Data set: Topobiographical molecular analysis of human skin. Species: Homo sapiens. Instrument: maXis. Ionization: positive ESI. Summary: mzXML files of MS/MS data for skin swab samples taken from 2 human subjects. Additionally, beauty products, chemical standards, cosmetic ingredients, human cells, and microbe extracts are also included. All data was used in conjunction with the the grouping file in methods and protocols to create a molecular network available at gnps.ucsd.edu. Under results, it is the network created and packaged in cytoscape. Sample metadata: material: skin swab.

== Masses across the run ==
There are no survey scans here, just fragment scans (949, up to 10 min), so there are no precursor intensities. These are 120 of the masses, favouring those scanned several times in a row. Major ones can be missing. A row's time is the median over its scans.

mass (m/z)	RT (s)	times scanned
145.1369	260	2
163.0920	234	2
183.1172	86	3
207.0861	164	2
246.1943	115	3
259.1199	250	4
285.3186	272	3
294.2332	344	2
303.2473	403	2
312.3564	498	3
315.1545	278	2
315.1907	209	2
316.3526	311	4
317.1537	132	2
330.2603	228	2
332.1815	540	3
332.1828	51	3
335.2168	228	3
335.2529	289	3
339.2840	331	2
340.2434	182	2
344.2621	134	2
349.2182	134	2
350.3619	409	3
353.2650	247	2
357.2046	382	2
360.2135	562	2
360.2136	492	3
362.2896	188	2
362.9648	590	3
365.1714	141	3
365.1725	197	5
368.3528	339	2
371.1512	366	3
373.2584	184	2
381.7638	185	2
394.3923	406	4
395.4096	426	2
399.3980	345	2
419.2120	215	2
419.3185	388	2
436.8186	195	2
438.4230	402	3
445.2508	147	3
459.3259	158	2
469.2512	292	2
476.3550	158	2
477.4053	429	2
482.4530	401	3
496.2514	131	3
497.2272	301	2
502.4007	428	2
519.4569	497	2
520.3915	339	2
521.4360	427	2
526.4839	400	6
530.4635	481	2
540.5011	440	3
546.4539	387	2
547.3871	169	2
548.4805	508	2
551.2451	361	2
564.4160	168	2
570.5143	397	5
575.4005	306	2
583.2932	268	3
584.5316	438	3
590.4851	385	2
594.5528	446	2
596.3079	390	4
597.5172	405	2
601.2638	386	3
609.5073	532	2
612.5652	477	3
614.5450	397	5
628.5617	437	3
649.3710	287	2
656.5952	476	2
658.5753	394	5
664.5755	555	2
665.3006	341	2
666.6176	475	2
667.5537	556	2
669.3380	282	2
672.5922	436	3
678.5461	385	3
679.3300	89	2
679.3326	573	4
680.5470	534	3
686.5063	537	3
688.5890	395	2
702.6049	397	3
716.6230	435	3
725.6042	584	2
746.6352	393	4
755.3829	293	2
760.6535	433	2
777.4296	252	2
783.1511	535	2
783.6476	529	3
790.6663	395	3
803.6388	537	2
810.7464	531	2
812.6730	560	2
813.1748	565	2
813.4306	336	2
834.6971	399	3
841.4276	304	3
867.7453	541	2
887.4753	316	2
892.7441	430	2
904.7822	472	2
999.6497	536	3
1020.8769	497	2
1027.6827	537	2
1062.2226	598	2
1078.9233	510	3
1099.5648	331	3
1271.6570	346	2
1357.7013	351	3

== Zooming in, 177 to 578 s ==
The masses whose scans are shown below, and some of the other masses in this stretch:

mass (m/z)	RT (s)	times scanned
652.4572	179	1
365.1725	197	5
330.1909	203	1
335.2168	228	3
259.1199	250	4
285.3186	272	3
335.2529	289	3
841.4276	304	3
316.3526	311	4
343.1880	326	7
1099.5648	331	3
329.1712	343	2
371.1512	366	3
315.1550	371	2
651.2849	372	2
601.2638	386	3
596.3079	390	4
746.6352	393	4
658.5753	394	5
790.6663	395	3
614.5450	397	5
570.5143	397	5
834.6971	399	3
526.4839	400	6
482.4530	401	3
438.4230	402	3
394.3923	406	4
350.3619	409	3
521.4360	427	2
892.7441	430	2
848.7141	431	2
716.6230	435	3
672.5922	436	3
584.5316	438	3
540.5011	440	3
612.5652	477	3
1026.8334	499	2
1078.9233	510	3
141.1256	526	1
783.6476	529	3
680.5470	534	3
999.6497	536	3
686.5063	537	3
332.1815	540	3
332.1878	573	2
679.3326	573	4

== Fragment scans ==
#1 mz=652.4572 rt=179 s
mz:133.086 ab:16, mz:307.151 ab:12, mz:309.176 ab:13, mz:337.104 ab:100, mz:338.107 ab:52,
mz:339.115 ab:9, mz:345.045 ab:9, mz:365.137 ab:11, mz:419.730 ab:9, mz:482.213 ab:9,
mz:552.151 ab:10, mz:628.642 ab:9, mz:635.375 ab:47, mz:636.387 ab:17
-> Best ion formula, uncertain: C40H62NO6+.

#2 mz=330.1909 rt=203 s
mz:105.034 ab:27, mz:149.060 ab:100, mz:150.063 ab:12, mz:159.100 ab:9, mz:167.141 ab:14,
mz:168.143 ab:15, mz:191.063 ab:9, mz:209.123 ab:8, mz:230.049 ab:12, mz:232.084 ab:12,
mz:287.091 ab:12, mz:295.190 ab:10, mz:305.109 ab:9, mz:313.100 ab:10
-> Best ion formula, uncertain: C14H29NNaO6+. This ion alone may not settle the call. Confidence 0.51.
Assigned peaks:
  105.034: C7H5O+
  149.060: C9H9O2+
  159.100: C8H15O3+

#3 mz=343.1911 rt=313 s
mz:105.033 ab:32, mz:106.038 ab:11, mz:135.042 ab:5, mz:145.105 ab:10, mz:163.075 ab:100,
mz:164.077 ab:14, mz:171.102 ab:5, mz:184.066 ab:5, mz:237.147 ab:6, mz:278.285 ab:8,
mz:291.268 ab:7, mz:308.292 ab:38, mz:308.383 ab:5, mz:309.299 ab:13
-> Best ion formula, uncertain: C21H27O4+. Confidence 0.57.
Assigned peaks:
  105.033: C7H5O+
  135.042: C8H7O2+
  163.075: C10H11O2+
  171.102: C9H15O3+
  237.147: C14H21O3+

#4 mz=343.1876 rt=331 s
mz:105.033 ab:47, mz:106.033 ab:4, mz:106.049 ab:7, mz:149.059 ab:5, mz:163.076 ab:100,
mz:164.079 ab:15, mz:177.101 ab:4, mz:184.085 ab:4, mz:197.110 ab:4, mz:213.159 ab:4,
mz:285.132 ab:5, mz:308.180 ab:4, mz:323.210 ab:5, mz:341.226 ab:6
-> Best ion formula, uncertain: C21H27O4+. A better scan would help confirm this. Confidence 0.60.
Assigned peaks:
  105.033: C7H5O+
  149.059: C9H9O2+
  163.076: C10H11O2+

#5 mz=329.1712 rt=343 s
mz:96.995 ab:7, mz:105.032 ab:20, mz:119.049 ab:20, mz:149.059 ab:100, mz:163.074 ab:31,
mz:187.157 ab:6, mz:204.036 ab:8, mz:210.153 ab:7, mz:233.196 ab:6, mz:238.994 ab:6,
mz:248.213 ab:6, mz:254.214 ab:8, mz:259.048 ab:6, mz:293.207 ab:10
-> Best ion formula, uncertain: C20H25O4+. A better scan would help confirm this. Confidence 0.86.
Assigned peaks:
  105.032: C7H5O+
  119.049: C8H7O+
  149.059: C9H9O2+
  163.074: C10H11O2+

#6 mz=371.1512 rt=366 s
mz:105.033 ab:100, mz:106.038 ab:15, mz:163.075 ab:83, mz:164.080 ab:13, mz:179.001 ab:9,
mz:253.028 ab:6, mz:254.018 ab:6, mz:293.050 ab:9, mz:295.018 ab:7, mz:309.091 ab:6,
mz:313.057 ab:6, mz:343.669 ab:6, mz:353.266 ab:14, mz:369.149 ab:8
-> Best ion formula, uncertain: C21H23O6+. A better scan would help confirm this. Confidence 0.87.
Assigned peaks:
  105.033: C7H5O+
  163.075: C10H11O2+

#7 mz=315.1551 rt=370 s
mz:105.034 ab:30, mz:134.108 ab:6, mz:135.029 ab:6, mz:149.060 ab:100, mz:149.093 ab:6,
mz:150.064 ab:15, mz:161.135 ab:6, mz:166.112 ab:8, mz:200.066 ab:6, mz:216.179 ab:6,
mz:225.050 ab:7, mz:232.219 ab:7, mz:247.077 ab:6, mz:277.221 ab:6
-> Best ion formula, uncertain: C19H23O4+. A better scan would help confirm this. Confidence 0.61.
Assigned peaks:
  105.034: C7H5O+
  149.060: C9H9O2+

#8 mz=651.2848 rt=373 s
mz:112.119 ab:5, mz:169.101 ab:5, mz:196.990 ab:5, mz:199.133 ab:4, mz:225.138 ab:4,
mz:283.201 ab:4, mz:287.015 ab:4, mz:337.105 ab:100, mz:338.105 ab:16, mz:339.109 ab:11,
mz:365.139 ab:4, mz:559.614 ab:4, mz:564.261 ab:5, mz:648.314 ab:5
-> Best ion formula, uncertain: C38H44NaO8+. This ion alone may not settle the call. Confidence 0.55.
Assigned peaks:
  169.101: C13H13+
  199.133: C11H19O3+
  365.139: C22H21O5+

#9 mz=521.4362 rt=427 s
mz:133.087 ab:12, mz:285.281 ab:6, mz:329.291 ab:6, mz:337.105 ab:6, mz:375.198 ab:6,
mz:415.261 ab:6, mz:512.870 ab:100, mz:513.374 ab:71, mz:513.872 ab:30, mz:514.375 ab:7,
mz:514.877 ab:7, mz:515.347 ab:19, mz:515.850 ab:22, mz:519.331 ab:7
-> Best ion formula, uncertain: C29H61O7+.

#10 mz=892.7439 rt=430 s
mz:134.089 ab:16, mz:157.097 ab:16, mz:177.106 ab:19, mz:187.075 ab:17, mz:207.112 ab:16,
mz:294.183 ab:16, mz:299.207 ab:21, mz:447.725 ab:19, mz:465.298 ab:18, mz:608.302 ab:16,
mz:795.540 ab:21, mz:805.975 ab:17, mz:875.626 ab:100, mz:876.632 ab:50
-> Best ion formula, uncertain: C57H98NO6+.

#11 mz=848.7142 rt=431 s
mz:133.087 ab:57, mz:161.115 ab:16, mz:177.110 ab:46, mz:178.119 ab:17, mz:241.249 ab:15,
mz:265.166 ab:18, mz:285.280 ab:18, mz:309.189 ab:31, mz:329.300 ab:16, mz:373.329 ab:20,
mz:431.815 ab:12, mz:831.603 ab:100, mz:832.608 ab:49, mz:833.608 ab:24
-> Best ion formula, uncertain: C48H99NO8P+.

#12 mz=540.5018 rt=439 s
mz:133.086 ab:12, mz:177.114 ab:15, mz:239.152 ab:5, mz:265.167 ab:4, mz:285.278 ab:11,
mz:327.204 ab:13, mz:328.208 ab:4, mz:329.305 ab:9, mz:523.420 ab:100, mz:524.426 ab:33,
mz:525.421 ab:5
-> Best ion formula, uncertain: C33H66NO4+. Some main peaks are unassigned, so the spectrum may be mixed.

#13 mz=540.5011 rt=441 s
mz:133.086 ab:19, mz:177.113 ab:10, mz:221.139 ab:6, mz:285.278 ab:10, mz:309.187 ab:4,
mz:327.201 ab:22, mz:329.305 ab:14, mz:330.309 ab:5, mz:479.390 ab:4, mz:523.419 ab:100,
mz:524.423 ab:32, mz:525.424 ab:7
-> Best ion formula, uncertain: C33H66NO4+. Some main peaks are unassigned, so the spectrum may be mixed.

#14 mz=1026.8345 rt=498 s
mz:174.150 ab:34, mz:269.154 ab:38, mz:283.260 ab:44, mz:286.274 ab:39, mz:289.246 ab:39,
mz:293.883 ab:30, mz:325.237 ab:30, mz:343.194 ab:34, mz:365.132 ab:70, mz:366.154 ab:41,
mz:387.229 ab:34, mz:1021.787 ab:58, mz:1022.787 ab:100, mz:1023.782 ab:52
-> Best ion formula, uncertain: C56H116NO14+. This ion alone may not settle the call.

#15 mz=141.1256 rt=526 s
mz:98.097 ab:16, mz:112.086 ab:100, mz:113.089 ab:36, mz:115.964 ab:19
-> Best ion formula, uncertain: C9H17O+. A better scan would help confirm this. Confidence 0.67.
Candidates for C9H18O2 [M+H-H2O]+, with the chance of each:
  Ethyl heptanoate, CCCCCCC(=O)OCC 16%
  not listed 84%

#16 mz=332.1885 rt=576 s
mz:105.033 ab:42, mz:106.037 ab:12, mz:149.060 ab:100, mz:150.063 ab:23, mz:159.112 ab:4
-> Best ion formula, uncertain: C19H26NO4+. A better scan would help confirm this. Confidence 0.64.
Assigned peaks:
  105.033: C7H5O+
  149.060: C9H9O2+

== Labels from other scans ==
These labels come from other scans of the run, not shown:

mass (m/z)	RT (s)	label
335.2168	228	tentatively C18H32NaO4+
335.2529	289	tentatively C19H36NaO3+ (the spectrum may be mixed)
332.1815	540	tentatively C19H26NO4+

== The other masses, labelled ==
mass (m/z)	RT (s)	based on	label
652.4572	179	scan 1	tentatively C40H62NO6+
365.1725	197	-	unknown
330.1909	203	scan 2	tentatively C14H29NNaO6+
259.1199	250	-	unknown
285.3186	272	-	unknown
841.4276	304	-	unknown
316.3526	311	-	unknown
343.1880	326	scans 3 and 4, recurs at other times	tentatively C21H27O4+ (perhaps background, or a peak's tail)
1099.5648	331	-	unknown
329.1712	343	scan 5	tentatively C20H25O4+
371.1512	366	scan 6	tentatively C21H23O6+
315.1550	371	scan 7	tentatively C19H23O4+
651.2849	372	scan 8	tentatively C38H44NaO8+
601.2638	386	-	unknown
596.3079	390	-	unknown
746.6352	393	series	probably an ethoxylated polymer, in a series 44.026 Da apart in neutral mass
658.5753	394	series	probably an ethoxylated polymer, in a series 44.026 Da apart in neutral mass
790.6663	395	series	probably an ethoxylated polymer, in a series 44.026 Da apart in neutral mass
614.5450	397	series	probably an ethoxylated polymer, in a series 44.026 Da apart in neutral mass
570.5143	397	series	probably an ethoxylated polymer, in a series 44.026 Da apart in neutral mass
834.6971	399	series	probably an ethoxylated polymer, in a series 44.026 Da apart in neutral mass
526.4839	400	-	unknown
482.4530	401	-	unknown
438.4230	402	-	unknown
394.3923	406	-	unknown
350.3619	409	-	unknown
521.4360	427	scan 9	tentatively C29H61O7+, in a PEG-type series, so probably a contaminant
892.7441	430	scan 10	tentatively C57H98NO6+
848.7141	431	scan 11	tentatively C48H99NO8P+
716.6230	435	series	probably an ethoxylated polymer, in a series 44.026 Da apart in neutral mass
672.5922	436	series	probably an ethoxylated polymer, in a series 44.026 Da apart in neutral mass
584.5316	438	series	probably an ethoxylated polymer, in a series 44.026 Da apart in neutral mass
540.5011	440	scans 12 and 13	tentatively C33H66NO4+ (the spectrum may be mixed), in a PEG-type series, so probably a contaminant
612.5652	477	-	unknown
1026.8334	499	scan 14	tentatively C56H116NO14+
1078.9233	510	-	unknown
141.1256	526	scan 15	tentatively C9H17O+
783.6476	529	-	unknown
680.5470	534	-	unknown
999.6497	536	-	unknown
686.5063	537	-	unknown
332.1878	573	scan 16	tentatively C19H26NO4+
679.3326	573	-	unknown